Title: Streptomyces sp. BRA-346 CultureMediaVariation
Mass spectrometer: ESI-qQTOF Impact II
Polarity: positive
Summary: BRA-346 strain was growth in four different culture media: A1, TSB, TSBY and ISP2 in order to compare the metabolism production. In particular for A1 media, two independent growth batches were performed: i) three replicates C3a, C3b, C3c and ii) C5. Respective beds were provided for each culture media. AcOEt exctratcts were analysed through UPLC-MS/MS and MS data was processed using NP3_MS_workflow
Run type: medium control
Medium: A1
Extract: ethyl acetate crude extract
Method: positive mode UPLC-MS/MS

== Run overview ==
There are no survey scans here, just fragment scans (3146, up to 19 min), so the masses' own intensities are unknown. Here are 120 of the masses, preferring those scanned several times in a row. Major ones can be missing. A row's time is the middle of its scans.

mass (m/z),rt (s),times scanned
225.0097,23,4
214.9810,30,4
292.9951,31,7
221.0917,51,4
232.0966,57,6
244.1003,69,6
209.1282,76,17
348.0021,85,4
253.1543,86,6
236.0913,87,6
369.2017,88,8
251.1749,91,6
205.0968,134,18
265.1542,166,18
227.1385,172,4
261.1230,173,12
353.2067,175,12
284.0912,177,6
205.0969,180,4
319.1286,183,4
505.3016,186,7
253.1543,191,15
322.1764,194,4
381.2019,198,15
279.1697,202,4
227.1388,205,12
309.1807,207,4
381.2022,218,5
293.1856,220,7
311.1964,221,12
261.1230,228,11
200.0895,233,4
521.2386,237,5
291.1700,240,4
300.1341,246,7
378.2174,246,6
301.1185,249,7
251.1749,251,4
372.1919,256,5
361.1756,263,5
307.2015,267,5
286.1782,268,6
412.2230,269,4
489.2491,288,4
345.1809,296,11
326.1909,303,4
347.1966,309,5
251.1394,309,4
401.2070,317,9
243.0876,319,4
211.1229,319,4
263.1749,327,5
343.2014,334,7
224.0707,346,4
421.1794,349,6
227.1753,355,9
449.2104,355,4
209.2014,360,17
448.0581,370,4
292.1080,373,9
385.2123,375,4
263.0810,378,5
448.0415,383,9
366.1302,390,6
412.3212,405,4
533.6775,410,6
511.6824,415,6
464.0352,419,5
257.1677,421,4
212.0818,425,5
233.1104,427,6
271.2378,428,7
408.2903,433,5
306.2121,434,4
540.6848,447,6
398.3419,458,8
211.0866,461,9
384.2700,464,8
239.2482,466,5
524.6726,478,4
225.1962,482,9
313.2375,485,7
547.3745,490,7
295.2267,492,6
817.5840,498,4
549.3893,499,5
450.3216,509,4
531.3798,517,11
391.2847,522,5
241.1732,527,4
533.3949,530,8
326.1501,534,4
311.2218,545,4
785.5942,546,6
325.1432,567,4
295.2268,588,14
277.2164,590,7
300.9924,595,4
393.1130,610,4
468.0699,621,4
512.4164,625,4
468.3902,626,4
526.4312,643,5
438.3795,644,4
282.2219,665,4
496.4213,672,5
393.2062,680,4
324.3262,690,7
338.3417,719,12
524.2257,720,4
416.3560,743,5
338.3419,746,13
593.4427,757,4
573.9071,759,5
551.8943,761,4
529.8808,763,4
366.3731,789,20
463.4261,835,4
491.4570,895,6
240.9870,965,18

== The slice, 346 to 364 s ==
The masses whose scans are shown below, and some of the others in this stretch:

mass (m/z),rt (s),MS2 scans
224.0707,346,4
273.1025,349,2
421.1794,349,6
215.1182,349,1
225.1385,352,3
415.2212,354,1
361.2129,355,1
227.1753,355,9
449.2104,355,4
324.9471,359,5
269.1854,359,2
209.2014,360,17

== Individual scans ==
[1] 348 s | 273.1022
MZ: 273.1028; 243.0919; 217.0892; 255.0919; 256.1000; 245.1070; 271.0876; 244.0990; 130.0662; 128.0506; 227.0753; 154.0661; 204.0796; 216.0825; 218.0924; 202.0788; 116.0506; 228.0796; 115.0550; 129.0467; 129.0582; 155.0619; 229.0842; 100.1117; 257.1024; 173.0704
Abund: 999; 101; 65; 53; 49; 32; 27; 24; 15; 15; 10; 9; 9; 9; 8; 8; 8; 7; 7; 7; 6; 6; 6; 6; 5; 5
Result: Ion C18H13N2O+, likely [M+H]+ of C18H12N2O; structure open. Estimated probability 0.96.
Annotated peaks:
115.0550: C9H7+ loss of C9H6N2O
116.0506: C8H6N+ loss of C10H7NO
128.0506: C9H6N+ loss of C9H7NO
130.0662: C9H8N+ loss of C9H5NO
154.0661: C11H8N+ loss of C7H5NO
155.0619: C10H7N2+ loss of C8H6O
216.0825: C16H10N+ loss of C2H3NO
217.0892: C16H11N+•
243.0919: C17H11N2+ loss of CH2O
244.0990: C17H12N2+•
245.1070: C17H13N2+ loss of CO
255.0919: C18H11N2+ loss of H2O
256.1000: C18H12N2+•
273.1028: precursor
Ranked candidates for C18H12N2O [M+H]+:
3-(quinolin-6-ylmethylidene)-1H-indol-2-one, O=C1Nc2ccccc2C1=Cc1ccc2ncccc2c1 0.07
3-(quinolin-4-ylmethylidene)-1H-indol-2-one, O=C1Nc2ccccc2C1=Cc1ccnc2ccccc12 0.04
not listed 0.89

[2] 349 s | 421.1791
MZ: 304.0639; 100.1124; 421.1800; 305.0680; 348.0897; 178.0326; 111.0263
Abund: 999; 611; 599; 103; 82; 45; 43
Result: Ion C21H29N2O5S+, likely [M+H]+ of C21H28N2O5S; structure open. Estimated probability 0.81. Likely class: Benzene and substituted derivatives.
Annotated peaks:
100.1124: C6H14N+
111.0263: C6H7S+
178.0326: C9H8NOS+
304.0639: C15H14NO4S+ loss of C6H15NO
348.0897: C17H18NO5S+ loss of C4H11N
421.1800: precursor

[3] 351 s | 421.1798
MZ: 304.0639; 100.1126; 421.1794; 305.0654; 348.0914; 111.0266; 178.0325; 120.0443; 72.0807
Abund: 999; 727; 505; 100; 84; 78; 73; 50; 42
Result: Ion C21H29N2O5S+, likely [M+H]+ of C21H28N2O5S; structure open. Estimated probability 0.81. Likely class: Benzene and substituted derivatives.
Annotated peaks:
72.0807: C4H10N+
100.1126: C6H14N+
111.0266: C6H7S+
120.0443: C7H6NO+
178.0325: C9H8NOS+
304.0639: C15H14NO4S+ loss of C6H15NO
348.0914: C17H18NO5S+ loss of C4H11N
421.1794: precursor

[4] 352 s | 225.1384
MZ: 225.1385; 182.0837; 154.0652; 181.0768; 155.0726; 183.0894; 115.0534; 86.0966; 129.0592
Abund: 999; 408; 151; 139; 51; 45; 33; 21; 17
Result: [M+H]+ of C15H16N2; a weak lead is 1-butyl-9H-pyrido[3,4-b]indole, CCCCc1nccc2c1[nH]c1ccccc12 or something close to it. Estimated probability 0.51.
Annotated peaks:
86.0966: C5H12N+ loss of C10H5N
154.0652: C11H8N+ loss of C4H9N
155.0726: C11H9N+•
181.0768: C12H9N2+ loss of C3H8
182.0837: C12H10N2+•
225.1385: precursor

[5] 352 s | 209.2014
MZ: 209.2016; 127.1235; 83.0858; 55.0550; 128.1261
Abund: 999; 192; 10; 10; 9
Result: Ion C13H25N2+, likely [M+H]+ of C13H24N2; structure open. Estimated probability 0.84.
Annotated peaks:
55.0550: C4H7+ loss of C9H18N2
83.0858: C6H11+ loss of C7H14N2
127.1235: C7H15N2+ loss of C6H10
209.2016: precursor

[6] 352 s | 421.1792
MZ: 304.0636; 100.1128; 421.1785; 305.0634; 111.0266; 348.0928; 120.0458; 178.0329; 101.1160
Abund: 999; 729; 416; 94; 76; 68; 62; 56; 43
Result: Ion C21H29N2O5S+, likely [M+H]+ of C21H28N2O5S; structure open. Estimated probability 0.81. Likely class: Benzene and substituted derivatives.
Annotated peaks:
100.1128: C6H14N+
111.0266: C6H7S+
178.0329: C9H8NOS+
304.0636: C15H14NO4S+ loss of C6H15NO
348.0928: C17H18NO5S+ loss of C4H11N
421.1785: precursor

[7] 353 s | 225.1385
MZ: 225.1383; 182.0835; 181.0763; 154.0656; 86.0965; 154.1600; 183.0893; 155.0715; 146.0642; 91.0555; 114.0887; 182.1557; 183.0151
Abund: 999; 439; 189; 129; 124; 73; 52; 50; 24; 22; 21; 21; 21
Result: [M+H]+ of C15H16N2; a weak lead is 1-butyl-9H-pyrido[3,4-b]indole, CCCCc1nccc2c1[nH]c1ccccc12 or something close to it. Estimated probability 0.50.
Annotated peaks:
86.0965: C5H12N+ loss of C10H5N
91.0555: C7H7+ loss of C8H10N2
154.0656: C11H8N+ loss of C4H9N
181.0763: C12H9N2+ loss of C3H8
182.0835: C12H10N2+•
225.1383: precursor

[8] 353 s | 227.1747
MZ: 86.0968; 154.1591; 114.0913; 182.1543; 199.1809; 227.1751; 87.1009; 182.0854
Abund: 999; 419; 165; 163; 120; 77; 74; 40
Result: [M+H]+ of C12H22N2O2; a weak lead is Cyclo(L-leucyl-leucyl), CC(C)CC1NC(=O)C(CC(C)C)NC1=O or something close to it. Estimated probability 0.51. Likely class: Carboxylic acids and derivatives.
Annotated peaks:
86.0968: C5H12N+ loss of C7H11NO2
114.0913: C6H12NO+ loss of C6H11NO
154.1591: C10H20N+ loss of C2H3NO2
182.1543: C11H20NO+ loss of CH3NO
199.1809: C11H23N2O+ loss of CO
227.1751: precursor

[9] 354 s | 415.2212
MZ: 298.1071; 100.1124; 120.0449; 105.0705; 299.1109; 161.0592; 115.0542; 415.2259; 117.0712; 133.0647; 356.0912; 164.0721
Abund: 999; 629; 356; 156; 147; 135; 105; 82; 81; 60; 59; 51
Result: Ion C23H31N2O5+, likely [M+H]+ of C23H30N2O5; structure open. Estimated probability 0.98. Likely class: Benzene and substituted derivatives.
Annotated peaks:
100.1124: C6H14N+
105.0705: C8H9+
115.0542: C9H7+
117.0712: C9H9+
120.0449: C7H6NO+
133.0647: C9H9O+
164.0721: C9H10NO2+
298.1071: C17H16NO4+ loss of C6H15NO
415.2259: precursor

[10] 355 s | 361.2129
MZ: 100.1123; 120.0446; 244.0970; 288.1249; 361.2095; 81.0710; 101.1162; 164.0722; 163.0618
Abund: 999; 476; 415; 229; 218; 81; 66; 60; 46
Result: By mass alone: 100.1123 C6H14N+, 81.0710 C6H9+. Candidate ion formulas, none certain: C20H29N2O4+, score 0.41. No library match.

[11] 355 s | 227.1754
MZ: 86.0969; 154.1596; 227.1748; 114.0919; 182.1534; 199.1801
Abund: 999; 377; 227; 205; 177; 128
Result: Ion formula C12H23N2O2+; adduct and structure open. Estimated probability 1.00. Likely class: Carboxylic acids and derivatives.
Annotated peaks:
86.0969: C5H12N+ loss of C7H11NO2
114.0919: C6H12NO+ loss of C6H11NO
154.1596: C10H20N+ loss of C2H3NO2
199.1801: C11H23N2O+ loss of CO
227.1748: precursor

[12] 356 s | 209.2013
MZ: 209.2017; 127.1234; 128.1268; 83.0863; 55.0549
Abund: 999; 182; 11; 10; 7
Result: Ion C13H25N2+, likely [M+H]+ of C13H24N2; structure open. Estimated probability 0.84.
Annotated peaks:
55.0549: C4H7+ loss of C9H18N2
83.0863: C6H11+ loss of C7H14N2
127.1234: C7H15N2+ loss of C6H10
209.2017: precursor

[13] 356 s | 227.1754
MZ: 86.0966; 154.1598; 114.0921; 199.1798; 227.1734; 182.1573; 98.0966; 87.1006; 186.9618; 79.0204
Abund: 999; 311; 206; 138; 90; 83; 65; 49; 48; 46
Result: [M+H]+ of C12H22N2O2; a weak lead is Cyclo(L-leucyl-leucyl), CC(C)CC1NC(=O)C(CC(C)C)NC1=O or something close to it. Estimated probability 0.51. Likely class: Carboxylic acids and derivatives.
Annotated peaks:
86.0966: C5H12N+ loss of C7H11NO2
98.0966: C6H12N+ loss of C6H11NO2
114.0921: C6H12NO+ loss of C6H11NO
154.1598: C10H20N+ loss of C2H3NO2

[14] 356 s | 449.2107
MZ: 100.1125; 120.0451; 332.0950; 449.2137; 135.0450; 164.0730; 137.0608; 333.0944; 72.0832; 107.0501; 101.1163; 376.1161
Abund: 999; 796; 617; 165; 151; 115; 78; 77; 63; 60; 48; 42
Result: By mass alone: 137.0608 C8H9O2+, 107.0501 C7H7O+, 100.1125 C6H14N+. Candidate ion formulas, none certain: C26H30ClN4O+, score 0.33. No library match.

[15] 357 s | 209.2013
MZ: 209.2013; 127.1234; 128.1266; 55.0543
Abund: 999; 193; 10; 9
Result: Ion C13H25N2+, likely [M+H]+ of C13H24N2; structure open. Estimated probability 0.84.
Annotated peaks:
55.0543: C4H7+ loss of C9H18N2
127.1234: C7H15N2+ loss of C6H10
209.2013: precursor

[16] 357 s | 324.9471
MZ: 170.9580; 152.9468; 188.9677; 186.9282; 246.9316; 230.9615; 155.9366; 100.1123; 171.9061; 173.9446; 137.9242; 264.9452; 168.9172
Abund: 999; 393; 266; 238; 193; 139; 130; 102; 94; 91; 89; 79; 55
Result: Likely inorganic or metal-containing ion. Estimated probability 0.80.

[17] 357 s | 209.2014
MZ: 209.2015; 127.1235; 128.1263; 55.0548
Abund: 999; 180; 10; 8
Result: Ion C13H25N2+, likely [M+H]+ of C13H24N2; structure open. Estimated probability 0.84.
Annotated peaks:
55.0548: C4H7+ loss of C9H18N2
127.1235: C7H15N2+ loss of C6H10
209.2015: precursor

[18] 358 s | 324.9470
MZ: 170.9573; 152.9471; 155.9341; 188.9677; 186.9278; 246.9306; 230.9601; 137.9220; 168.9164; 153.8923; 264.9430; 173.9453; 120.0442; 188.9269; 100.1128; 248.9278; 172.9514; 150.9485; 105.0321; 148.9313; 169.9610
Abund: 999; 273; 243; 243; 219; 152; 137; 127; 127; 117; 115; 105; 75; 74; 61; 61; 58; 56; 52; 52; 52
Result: Likely inorganic or metal-containing ion. Estimated probability 0.80.

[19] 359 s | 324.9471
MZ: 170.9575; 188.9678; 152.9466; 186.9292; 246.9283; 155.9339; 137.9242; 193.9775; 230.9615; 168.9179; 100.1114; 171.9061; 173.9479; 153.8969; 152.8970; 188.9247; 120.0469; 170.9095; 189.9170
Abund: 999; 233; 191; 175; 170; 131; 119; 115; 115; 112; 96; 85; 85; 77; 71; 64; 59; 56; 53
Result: Likely inorganic or metal-containing ion. Estimated probability 0.80.

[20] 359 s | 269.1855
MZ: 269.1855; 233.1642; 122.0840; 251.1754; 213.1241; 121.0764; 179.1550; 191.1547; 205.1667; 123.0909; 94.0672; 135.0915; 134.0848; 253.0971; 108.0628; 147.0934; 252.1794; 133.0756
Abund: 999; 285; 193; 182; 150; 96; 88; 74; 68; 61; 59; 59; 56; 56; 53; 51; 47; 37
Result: Ion C14H25N2O3+, likely [M+H]+ of C14H24N2O3; structure open. Estimated probability 0.96. Likely class: Diazines.
Annotated peaks:
121.0764: C7H9N2+ loss of C7H16O3
122.0840: C7H10N2+•
133.0756: C8H9N2+
134.0848: C8H10N2+•
135.0915: C8H11N2+ loss of C6H14O3
179.1550: C11H19N2+ loss of C3H6O3
191.1547: C12H19N2+ loss of C2H6O3
213.1241: C10H17N2O3+ loss of C4H8
251.1754: C14H23N2O2+ loss of H2O
269.1855: precursor

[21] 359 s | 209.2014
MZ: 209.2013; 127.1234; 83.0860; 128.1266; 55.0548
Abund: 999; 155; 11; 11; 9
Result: Ion C13H25N2+, likely [M+H]+ of C13H24N2; structure open. Estimated probability 0.84.
Annotated peaks:
55.0548: C4H7+ loss of C9H18N2
83.0860: C6H11+ loss of C7H14N2
127.1234: C7H15N2+ loss of C6H10
209.2013: precursor

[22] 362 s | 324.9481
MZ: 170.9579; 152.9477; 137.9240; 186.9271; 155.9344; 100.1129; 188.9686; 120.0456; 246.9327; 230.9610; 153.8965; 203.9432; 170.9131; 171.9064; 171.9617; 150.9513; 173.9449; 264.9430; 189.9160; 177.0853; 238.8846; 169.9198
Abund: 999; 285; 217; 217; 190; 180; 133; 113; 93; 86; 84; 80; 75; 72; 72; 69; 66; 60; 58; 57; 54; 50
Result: Likely inorganic or metal-containing ion. Estimated probability 0.80.

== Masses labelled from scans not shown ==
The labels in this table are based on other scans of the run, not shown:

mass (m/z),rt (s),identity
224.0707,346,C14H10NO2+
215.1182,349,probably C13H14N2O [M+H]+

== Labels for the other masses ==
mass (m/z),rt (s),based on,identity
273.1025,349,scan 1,probably C18H12N2O [M+H]+
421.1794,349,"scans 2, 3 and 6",probably C21H28N2O5S [M+H]+
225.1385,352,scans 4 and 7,"tentatively 1-butyl-9H-pyrido[3,4-b]indole or an isomer, C15H16N2 [M+H]+"
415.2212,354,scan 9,probably C23H30N2O5 [M+H]+
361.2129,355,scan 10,unlabelled
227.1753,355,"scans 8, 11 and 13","tentatively Cyclo(L-leucyl-leucyl) or an isomer, C12H22N2O2 [M+H]+"
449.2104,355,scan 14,unlabelled
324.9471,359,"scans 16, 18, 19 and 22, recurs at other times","probably an inorganic or metal-containing ion (perhaps background, or a peak's tail)"
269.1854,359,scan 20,probably C14H24N2O3 [M+H]+
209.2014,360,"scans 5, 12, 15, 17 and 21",probably C13H24N2 [M+H]+